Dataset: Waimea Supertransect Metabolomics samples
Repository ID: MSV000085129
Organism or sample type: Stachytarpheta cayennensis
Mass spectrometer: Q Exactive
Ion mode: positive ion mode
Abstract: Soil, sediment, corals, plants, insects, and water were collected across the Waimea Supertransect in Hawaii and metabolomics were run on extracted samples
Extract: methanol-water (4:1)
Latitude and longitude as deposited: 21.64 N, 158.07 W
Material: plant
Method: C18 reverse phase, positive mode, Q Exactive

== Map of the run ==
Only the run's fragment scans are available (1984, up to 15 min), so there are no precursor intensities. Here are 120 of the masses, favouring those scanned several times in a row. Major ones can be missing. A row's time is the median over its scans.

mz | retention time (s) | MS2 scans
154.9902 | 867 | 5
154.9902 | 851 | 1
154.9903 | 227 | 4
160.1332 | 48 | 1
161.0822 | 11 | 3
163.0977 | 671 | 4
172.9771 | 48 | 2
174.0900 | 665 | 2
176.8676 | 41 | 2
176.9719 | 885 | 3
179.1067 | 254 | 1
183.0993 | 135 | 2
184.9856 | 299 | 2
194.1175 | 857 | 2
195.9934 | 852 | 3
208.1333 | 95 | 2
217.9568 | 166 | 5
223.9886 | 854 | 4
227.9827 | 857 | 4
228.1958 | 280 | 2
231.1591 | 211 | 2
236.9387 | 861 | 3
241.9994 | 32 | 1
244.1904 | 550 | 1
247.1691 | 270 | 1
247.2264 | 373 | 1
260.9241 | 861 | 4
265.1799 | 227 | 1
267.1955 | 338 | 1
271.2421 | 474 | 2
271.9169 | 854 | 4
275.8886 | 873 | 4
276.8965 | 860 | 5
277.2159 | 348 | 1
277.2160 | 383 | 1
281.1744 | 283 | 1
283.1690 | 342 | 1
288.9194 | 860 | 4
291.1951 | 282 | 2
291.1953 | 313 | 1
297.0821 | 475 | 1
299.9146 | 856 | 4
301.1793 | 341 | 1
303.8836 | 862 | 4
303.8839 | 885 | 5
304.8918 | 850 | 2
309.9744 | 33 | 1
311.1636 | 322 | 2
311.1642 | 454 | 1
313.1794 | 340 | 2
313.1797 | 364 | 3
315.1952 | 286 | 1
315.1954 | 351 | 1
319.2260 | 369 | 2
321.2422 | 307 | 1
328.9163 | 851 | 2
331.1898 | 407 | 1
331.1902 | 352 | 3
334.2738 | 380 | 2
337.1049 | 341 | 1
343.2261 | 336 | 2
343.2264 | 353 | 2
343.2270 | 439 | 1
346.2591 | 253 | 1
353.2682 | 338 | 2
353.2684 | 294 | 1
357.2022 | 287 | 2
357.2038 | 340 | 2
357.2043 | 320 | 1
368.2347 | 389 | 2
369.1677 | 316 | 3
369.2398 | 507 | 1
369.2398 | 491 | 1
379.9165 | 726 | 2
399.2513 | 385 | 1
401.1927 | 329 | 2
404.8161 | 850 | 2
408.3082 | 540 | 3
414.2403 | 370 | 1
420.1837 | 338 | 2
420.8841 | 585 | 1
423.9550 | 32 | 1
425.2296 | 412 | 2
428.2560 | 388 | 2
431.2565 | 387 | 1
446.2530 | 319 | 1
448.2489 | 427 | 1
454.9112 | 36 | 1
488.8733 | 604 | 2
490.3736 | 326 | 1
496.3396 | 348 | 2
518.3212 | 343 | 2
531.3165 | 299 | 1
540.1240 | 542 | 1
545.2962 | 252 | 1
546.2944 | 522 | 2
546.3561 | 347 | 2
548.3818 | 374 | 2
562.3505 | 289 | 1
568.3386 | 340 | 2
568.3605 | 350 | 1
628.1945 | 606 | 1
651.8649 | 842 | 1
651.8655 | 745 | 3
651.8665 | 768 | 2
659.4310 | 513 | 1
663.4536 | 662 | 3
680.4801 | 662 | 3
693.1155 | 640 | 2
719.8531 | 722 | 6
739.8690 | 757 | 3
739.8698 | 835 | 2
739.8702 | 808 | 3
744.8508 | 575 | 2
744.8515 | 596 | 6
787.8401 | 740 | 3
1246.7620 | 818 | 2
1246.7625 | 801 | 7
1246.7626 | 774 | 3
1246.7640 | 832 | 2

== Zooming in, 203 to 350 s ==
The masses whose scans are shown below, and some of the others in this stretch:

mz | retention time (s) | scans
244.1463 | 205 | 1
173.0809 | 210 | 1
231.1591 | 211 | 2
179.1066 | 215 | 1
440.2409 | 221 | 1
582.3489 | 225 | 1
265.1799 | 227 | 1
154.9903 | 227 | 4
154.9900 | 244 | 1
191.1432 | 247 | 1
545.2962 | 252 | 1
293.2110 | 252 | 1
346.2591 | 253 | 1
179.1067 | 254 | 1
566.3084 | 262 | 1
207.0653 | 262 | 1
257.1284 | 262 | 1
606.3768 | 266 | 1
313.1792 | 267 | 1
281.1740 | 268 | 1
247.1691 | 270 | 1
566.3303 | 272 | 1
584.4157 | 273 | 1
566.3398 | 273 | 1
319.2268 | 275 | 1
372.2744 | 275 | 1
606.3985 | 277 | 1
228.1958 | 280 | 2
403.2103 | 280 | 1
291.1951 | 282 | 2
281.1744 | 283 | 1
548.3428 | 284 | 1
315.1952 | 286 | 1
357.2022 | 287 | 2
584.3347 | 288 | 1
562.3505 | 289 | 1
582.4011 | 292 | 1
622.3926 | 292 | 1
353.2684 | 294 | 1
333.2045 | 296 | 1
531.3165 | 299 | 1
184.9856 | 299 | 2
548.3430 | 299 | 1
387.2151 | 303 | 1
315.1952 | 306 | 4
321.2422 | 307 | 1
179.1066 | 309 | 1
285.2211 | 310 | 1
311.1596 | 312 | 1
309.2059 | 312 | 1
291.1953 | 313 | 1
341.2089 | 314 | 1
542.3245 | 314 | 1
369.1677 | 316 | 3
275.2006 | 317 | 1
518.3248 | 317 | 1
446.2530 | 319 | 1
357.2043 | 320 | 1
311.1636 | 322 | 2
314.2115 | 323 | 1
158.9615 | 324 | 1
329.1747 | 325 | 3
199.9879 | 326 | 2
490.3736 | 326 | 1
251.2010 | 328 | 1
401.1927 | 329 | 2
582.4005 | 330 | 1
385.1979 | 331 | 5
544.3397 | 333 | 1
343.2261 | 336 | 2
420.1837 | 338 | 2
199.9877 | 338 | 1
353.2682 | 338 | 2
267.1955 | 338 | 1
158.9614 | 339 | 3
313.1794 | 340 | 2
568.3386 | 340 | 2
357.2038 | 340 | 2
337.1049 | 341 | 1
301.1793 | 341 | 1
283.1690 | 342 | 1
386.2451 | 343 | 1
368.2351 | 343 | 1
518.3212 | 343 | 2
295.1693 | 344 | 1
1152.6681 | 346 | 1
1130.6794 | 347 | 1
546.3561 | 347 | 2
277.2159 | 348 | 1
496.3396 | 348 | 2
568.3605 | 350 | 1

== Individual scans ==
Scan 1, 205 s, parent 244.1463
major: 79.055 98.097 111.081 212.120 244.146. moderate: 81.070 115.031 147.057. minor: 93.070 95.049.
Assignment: Formula candidates: C12H23NO2P+, score 0.58. The first would be C12H22NO2P as [M+H]+. Losses from the precursor: CH4O to 212.120. Fragments with one fitting formula: 111.081 C7H11O+, 98.097 C6H12N+, 81.070 C6H9+, 79.055 C6H7+.

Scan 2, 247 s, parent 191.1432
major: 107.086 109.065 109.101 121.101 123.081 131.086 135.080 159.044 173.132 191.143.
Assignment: Composition C13H19O+; not identified further.
Chance of each structure for C13H18O [M+H]+:
4-(2,6,6-trimethylcyclohex-2-en-1-ylidene)but-3-en-2-one, CC(=O)C=C=C1C(C)=CCCC1(C)C: 23%
4-(6,6-dimethyl-2-bicyclo[3.1.1]hept-2-enyl)but-3-en-2-one, CC(=O)C=CC1=CCC2CC1C2(C)C: 8%
something else: 69%
Annotated peaks:
107.086 C8H11+ loss of C5H8O
109.065 C7H9O+ loss of C6H10
109.101 C8H13+ loss of C5H6O
121.101 C9H13+ loss of C4H6O
123.081 C8H11O+ loss of C5H8
131.086 C10H11+ loss of C3H8O
135.080 C9H11O+ loss of C4H8
173.132 C13H17+ loss of H2O
191.143 C13H19O+ precursor

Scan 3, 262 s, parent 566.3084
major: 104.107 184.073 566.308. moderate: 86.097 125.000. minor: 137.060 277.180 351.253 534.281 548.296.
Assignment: Best ion formula, uncertain: C26H49NO10P+.
Annotated peaks:
86.097 C5H12N+
104.107 C5H14NO+
125.000 C2H6O4P+
184.073 C5H15NO4P+
566.308 C26H49NO10P+ precursor

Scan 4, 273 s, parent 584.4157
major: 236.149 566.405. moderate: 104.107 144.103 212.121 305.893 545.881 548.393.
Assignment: Fragments with one fitting formula: 144.103 C7H14NO2+, 104.107 C5H14NO+.

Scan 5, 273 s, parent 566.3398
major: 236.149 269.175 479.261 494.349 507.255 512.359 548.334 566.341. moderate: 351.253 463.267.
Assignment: Not annotated.

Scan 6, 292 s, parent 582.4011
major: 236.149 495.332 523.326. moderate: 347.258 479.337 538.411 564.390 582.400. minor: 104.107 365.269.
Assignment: Best ion formula, uncertain: C32H56NO8+. Another ion of the same compound would help confirm this.
Annotated peaks:
104.107 C5H14NO+
236.149 C10H22NO5+
347.258 C22H35O3+
365.269 C22H37O4+
479.337 C28H47O6+
495.332 C28H47O7+ loss of C4H9NO
523.326 C29H47O8+ loss of C3H9N
538.411 C31H56NO6+ loss of CO2
564.390 C32H54NO7+ loss of H2O
582.400 C32H56NO8+ precursor

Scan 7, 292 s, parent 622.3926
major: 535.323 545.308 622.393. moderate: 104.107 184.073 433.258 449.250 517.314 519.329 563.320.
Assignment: Best ion formula, uncertain: C32H57NNaO9+. Another ion of the same compound would help confirm this.
Annotated peaks:
104.107 C5H14NO+
433.258 C23H38NaO6+
449.250 C23H38NaO7+
517.314 C28H46NaO7+
519.329 C28H48NaO7+
535.323 C28H48NaO8+ loss of C4H9NO
563.320 C29H48NaO9+ loss of C3H9N
622.393 C32H57NNaO9+ precursor

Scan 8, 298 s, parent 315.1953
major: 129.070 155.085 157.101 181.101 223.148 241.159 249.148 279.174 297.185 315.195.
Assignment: Composition C20H27O3+; not identified further.
Annotated peaks:
129.070 C10H9+
155.085 C12H11+
157.101 C12H13+
181.101 C14H13+
223.148 C17H19+ loss of C3H8O3
241.159 C17H21O+ loss of C3H6O2
249.148 C15H21O3+ loss of C5H6
279.174 C20H23O+ loss of 2 H2O
297.185 C20H25O2+ loss of H2O
315.195 C20H27O3+ precursor

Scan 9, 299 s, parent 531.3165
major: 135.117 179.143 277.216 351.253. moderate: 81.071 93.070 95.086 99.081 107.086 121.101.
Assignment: A weak lead: MGMG 18:3;O, C27H46O10, [M+H]+.
Annotated peaks:
81.071 C6H9+
93.070 C7H9+
95.086 C7H11+
99.081 C6H11O+
107.086 C8H11+
121.101 C9H13+
135.117 C10H15+
179.143 C12H19O+
277.216 C18H29O2+
351.253 C21H35O4+

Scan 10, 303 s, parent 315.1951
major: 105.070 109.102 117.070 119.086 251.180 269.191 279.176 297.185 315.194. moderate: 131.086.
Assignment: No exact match. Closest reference: Gitoxigenin, CC12CCC(O)CC1CCC1C2CCC2(C)C(C3=CC(=O)OC3)C(O)CC12O ([M+H-H2O]+ 373.2373), shifted by -58.0419 (-C3H6O). 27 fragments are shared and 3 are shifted. Ion formula C20H27O3+. Treat the relationship as a lead only.
Annotated peaks:
105.070 C8H9+
109.102 C8H13+
117.070 C9H9+
119.086 C9H11+
131.086 C10H11+
251.180 C19H23+ loss of CH2O2 + H2O
279.176 C20H23O+ loss of 2 H2O
297.185 C20H25O2+ loss of H2O
315.194 C20H27O3+ precursor

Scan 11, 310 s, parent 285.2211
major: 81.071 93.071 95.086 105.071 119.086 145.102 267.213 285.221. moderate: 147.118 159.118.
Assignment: A weak lead: FA 20:5, C20H30O2, [M+H-H2O]+.
Annotated peaks:
81.071 C6H9+
93.071 C7H9+
95.086 C7H11+
105.071 C8H9+
119.086 C9H11+
145.102 C11H13+
147.118 C11H15+
159.118 C12H15+
267.213 C20H27+ loss of H2O
285.221 C20H29O+ precursor

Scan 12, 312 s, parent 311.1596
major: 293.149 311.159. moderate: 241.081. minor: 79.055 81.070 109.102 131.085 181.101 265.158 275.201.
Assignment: Best ion formula, uncertain: C15H23N2O5+. This spectrum alone may not be enough to confirm it.

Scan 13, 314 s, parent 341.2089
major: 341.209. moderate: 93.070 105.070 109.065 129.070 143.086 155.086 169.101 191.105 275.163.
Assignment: Best ion formula, uncertain: C20H30NaO3+.
Annotated peaks:
93.070 C7H9+
105.070 C8H9+
109.065 C7H9O+
129.070 C10H9+
143.086 C11H11+
155.086 C12H11+
169.101 C13H13+
191.105 C10H16NaO2+
275.163 C15H24NaO3+ loss of C5H6
341.209 C20H30NaO3+ precursor

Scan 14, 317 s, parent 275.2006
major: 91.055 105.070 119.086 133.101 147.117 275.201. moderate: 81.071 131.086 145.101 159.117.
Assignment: Composition C18H27O2+; not identified further. Class: Fatty Acyls.
Annotated peaks:
81.071 C6H9+
91.055 C7H7+
105.070 C8H9+
119.086 C9H11+
131.086 C10H11+
133.101 C10H13+
145.101 C11H13+
147.117 C11H15+
159.117 C12H15+
275.201 C18H27O2+ precursor

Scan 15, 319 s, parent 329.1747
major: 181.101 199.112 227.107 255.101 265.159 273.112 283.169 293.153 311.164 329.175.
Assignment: Composition C20H25O4+; not identified further.
Annotated peaks:
181.101 C14H13+
199.112 C14H15O+
227.107 C15H15O2+
255.101 C16H15O3+ loss of C4H10O
265.159 C19H21O+ loss of CH2O2 + H2O
273.112 C16H17O4+ loss of C4H8
283.169 C19H23O2+ loss of CH2O2
293.153 C20H21O2+ loss of 2 H2O
311.164 C20H23O3+ loss of H2O
329.175 C20H25O4+ precursor

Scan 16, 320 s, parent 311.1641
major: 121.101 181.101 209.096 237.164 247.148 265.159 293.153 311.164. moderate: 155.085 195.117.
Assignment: Composition C20H23O3+; not identified further.
Annotated peaks:
121.101 C9H13+
155.085 C12H11+
181.101 C14H13+
195.117 C15H15+
209.096 C15H13O+
237.164 C18H21+ loss of C2H2O3
247.148 C19H19+ loss of CH2O2 + H2O
265.159 C19H21O+ loss of CH2O2
293.153 C20H21O2+ loss of H2O
311.164 C20H23O3+ precursor

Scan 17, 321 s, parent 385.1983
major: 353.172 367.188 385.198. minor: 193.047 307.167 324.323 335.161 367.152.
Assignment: Best ion formula, uncertain: C21H30NaO5+. This scan alone may not settle the call.
Annotated peaks:
353.172 C20H26NaO4+ loss of CH4O
367.188 C21H28NaO4+ loss of H2O
385.198 C21H30NaO5+ precursor

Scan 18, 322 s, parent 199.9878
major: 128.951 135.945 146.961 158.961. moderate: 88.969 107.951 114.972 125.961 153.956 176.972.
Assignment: Reads as inorganic or metal-containing ion.

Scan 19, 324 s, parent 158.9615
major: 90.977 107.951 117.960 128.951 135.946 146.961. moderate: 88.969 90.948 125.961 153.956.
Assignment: Reads as salt cluster ion.

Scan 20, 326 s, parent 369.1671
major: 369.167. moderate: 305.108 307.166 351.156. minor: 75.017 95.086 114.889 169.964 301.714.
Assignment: Best ion formula, uncertain: C20H26NaO5+.

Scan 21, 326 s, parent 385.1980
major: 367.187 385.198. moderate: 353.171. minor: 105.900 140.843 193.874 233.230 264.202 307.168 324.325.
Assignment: Best ion formula, uncertain: C21H30NaO5+. This scan alone may not settle the call.
Annotated peaks:
307.168 C19H24NaO2+ loss of C2H6O3
367.187 C21H28NaO4+ loss of H2O
385.198 C21H30NaO5+ precursor

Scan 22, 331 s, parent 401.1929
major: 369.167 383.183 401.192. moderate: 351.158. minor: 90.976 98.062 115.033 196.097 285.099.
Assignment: Best ion formula, uncertain: C21H30NaO6+. Another ion of the same compound would help confirm this.
Annotated peaks:
369.167 C20H26NaO5+ loss of CH4O
383.183 C21H28NaO5+ loss of H2O
401.192 C21H30NaO6+ precursor

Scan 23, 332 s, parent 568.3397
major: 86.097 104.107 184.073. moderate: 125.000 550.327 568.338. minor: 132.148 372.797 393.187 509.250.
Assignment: lysophosphatidylcholine; LPC 22:6; C30H50NO7P; [M+H]+.
Annotated peaks:
86.097 C5H12N+
104.107 C5H14NO+
125.000 C2H6O4P+
184.073 C5H15NO4P+
568.338 C30H51NO7P+ precursor

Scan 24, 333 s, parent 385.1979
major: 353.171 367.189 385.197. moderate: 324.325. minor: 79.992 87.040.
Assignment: Formula candidates: C18H29N2O7+, score 0.30. Losses from the precursor: H2O to 367.189.

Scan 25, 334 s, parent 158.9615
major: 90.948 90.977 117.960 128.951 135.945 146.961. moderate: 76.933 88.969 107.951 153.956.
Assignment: Reads as salt cluster ion.

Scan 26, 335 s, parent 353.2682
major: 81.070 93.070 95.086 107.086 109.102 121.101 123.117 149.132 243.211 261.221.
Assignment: Composition C21H37O4+; not identified further.
Annotated peaks:
81.070 C6H9+
93.070 C7H9+
95.086 C7H11+
107.086 C8H11+
109.102 C8H13+
121.101 C9H13+
123.117 C9H15+
149.132 C11H17+
243.211 C18H27+
261.221 C18H29O+ loss of C3H8O3

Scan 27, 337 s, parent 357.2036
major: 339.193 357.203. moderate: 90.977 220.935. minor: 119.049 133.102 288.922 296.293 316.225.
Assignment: Best ion formula, uncertain: C20H30NaO4+.
Annotated peaks:
339.193 C20H28NaO3+ loss of H2O
357.203 C20H30NaO4+ precursor

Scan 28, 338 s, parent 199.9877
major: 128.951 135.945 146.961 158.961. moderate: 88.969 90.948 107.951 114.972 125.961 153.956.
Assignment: Reads as inorganic or metal-containing ion.

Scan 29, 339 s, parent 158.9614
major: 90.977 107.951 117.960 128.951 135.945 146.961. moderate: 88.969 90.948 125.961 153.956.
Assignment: Reads as salt cluster ion.

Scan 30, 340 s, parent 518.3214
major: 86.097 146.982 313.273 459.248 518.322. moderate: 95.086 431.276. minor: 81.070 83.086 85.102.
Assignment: Likely the lipid LPC 16:0 (C24H50NO7P, [M+Na]+).
Annotated peaks:
81.070 C6H9+
86.097 C5H12N+
95.086 C7H11+
146.982 C2H5NaO4P+
313.273 C19H37O3+
459.248 C21H41NaO7P+ loss of C3H9N
518.322 C24H50NNaO7P+ precursor

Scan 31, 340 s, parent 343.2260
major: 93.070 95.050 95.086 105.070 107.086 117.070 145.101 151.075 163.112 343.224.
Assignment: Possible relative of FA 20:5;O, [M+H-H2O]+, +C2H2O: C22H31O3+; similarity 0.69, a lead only. Formula candidates: C22H31O3+, score 0.89. Under C22H31O3+: fragment formulas: 163.112 C11H15O+, 151.075 C9H11O2+, 145.101 C11H13+, 117.070 C9H9+, 107.086 C8H11+, 105.070 C8H9+, 95.086 C7H11+, 95.050 C6H7O+, 93.070 C7H9+.

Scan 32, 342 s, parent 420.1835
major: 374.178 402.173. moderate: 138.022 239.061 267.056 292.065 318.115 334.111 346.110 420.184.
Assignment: Formula candidates: C22H30NO5S+, score 0.69; C24H27N3O2P+, score 0.16. The first would be C22H29NO5S as [M+H]+. Under C22H30NO5S+: assigned product ions: 402.173 C22H28NO4S+, 374.178 C21H28NO3S+, 346.110 C18H20NO4S+, 334.111 C17H20NO4S+, 292.065 C14H14NO4S+, 138.022 C3H8NO3S+. Losses from the precursor: H2O to 402.173, CH2O2 to 374.178.

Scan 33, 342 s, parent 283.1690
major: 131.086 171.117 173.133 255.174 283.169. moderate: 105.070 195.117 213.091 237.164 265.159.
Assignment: Composition C19H23O2+; not identified further.
Annotated peaks:
105.070 C8H9+
131.086 C10H11+
171.117 C13H15+
173.133 C13H17+
195.117 C15H15+ loss of C4H8O2
213.091 C14H13O2+ loss of C5H10
237.164 C18H21+ loss of CH2O2
255.174 C18H23O+ loss of CO
265.159 C19H21O+ loss of H2O
283.169 C19H23O2+ precursor

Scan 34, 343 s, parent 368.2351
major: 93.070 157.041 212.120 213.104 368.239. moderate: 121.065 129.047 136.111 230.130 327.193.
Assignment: Formula candidates: C20H35NO3P+, score 0.16. Fragments with one fitting formula: 121.065 C8H9O+, 93.070 C7H9+.

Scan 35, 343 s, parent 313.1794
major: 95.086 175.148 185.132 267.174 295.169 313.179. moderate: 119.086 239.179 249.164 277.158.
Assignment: Composition C20H25O3+; not identified further.
Annotated peaks:
95.086 C7H11+
119.086 C9H11+
175.148 C13H19+
185.132 C14H17+
239.179 C18H23+ loss of C2H2O3
249.164 C19H21+ loss of CH2O2 + H2O
267.174 C19H23O+ loss of CH2O2
277.158 C20H21O+ loss of 2 H2O
295.169 C20H23O2+ loss of H2O
313.179 C20H25O3+ precursor

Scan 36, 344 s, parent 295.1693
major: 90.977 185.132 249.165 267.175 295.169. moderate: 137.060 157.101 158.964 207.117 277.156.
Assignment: Composition C20H23O2+; not identified further.
Annotated peaks:
137.060 C8H9O2+
157.101 C12H13+
185.132 C14H17+
207.117 C16H15+ loss of C4H8O2
249.165 C19H21+ loss of CH2O2
267.175 C19H23O+ loss of CO
295.169 C20H23O2+ precursor

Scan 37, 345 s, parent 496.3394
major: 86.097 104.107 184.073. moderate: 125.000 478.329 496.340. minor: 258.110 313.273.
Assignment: Appears at about the same time as scan 30, and together they fit one molecule, C24H50NO7P, as [M+Na]+ there and [M+H]+ here. [M+H]+ of LPC 16:0, C24H50NO7P (rule-based lipid annotation).
Annotated peaks:
86.097 C5H12N+
104.107 C5H14NO+
125.000 C2H6O4P+
184.073 C5H15NO4P+
478.329 C24H49NO6P+ loss of H2O
496.340 C24H51NO7P+ precursor

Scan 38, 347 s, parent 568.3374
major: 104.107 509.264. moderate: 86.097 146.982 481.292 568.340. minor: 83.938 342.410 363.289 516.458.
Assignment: Ion C28H52NNaO7P+, likely [M+Na]+ of C28H52NO7P; structure open.
Annotated peaks:
86.097 C5H12N+
104.107 C5H14NO+
146.982 C2H5NaO4P+
509.264 C25H43NaO7P+ loss of C3H9N
568.340 C28H52NNaO7P+ precursor

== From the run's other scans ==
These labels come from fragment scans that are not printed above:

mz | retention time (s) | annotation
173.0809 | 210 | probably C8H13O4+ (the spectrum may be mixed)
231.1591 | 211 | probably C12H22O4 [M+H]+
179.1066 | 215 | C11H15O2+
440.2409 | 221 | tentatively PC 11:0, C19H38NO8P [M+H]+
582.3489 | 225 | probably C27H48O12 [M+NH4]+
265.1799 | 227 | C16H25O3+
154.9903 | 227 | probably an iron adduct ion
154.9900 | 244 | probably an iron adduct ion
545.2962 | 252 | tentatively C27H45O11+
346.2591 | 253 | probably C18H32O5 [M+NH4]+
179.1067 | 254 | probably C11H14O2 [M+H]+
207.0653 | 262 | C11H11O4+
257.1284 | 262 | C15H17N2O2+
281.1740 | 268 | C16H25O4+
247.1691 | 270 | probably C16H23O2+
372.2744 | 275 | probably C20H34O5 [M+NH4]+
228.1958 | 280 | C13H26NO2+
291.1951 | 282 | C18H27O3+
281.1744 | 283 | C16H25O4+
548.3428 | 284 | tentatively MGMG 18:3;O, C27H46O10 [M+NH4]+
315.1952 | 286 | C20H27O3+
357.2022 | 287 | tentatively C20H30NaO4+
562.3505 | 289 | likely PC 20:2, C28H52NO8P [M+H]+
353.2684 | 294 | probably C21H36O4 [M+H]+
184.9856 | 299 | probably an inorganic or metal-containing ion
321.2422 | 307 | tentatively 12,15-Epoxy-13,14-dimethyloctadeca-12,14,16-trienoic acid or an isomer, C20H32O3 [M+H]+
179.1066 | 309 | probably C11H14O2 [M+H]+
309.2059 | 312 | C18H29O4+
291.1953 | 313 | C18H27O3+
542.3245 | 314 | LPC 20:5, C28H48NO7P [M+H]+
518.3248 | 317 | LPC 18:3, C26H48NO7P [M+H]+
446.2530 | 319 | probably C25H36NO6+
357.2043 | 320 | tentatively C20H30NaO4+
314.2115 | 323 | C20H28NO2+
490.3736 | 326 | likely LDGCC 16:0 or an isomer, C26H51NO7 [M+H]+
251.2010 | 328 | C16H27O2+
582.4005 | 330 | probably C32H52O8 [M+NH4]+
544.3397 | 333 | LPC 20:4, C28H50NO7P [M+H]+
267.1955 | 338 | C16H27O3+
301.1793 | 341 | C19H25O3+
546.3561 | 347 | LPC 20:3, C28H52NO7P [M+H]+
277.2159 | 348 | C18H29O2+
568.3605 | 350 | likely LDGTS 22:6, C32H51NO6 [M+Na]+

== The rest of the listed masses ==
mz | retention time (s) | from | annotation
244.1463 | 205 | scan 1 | no label
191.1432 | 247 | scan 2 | C13H19O+
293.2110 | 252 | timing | probably [M+H-2H2O]+ of the molecule that gives 346.2591 (C18H32O5)
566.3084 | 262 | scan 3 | tentatively C26H49NO10P+
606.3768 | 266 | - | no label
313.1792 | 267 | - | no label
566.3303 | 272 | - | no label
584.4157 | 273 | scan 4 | no label
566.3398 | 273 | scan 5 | no label
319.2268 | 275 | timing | probably [M+H-2H2O]+ of the molecule that gives 372.2744 (C20H34O5)
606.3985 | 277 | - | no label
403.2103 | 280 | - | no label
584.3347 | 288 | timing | probably [M+Na]+ of the molecule that gives 562.3505 (likely PC 20:2)
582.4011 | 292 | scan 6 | tentatively C32H56NO8+
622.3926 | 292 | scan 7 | tentatively C32H57NNaO9+
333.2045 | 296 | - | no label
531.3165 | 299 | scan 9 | tentatively MGMG 18:3;O, C27H46O10 [M+H]+
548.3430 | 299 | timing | probably [M+NH4]+ of the molecule that gives 531.3165 (tentatively MGMG 18:3;O)
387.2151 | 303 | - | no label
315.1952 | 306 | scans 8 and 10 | C20H27O3+
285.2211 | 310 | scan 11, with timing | tentatively FA 20:5, C20H30O2 [M+H-H2O]+, though it may just be [M+H-2H2O]+ of the molecule that gives 321.2422 (C20H32O3)
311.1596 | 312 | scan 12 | tentatively C15H23N2O5+
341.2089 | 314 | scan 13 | tentatively C20H30NaO3+
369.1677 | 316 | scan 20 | tentatively C20H26NaO5+
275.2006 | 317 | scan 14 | C18H27O2+
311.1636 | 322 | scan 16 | C20H23O3+
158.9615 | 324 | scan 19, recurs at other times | probably a salt cluster ion (perhaps background, or a peak's tail)
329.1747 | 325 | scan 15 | C20H25O4+
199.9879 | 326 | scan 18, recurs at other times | probably an inorganic or metal-containing ion (perhaps background, or a peak's tail)
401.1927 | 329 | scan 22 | tentatively C21H30NaO6+
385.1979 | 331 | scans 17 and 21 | tentatively C21H30NaO5+
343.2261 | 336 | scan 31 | no label
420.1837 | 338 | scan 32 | no label
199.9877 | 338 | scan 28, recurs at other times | probably an inorganic or metal-containing ion (perhaps background, or a peak's tail)
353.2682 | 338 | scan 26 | C21H37O4+
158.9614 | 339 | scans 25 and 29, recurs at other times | probably a salt cluster ion (perhaps background, or a peak's tail)
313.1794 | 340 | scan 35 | C20H25O3+
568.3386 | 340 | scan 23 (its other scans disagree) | LPC 22:6, C30H50NO7P [M+H]+
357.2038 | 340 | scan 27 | tentatively C20H30NaO4+
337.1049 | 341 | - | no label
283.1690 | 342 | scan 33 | C19H23O2+
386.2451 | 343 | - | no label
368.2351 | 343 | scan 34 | no label
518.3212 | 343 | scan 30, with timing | probably [M+Na]+ of the molecule that gives 496.3396 (LPC 16:0)
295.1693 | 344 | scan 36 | C20H23O2+
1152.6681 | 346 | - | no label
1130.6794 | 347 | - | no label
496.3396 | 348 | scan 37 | LPC 16:0, C24H50NO7P [M+H]+

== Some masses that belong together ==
- At 253 s, 2 masses probably come from one molecule, C18H32O5: 346.2591 [M+NH4]+ and 293.2110 [M+H-2H2O]+.
- At 275 s, 2 masses probably come from one molecule, C20H34O5: 372.2744 [M+NH4]+ and 319.2268 [M+H-2H2O]+.
- At 289 s, 2 masses probably come from one molecule, likely PC 20:2 (C28H52NO8P): 562.3505 [M+H]+ and 584.3347 [M+Na]+.
- At 299 s, 2 masses probably come from one molecule, tentatively MGMG 18:3;O (C27H46O10): 531.3165 [M+H]+ and 548.3430 [M+NH4]+.
- At 348 s, 2 masses probably come from one molecule, LPC 16:0 (C24H50NO7P): 496.3396 [M+H]+ and 518.3212 [M+Na]+.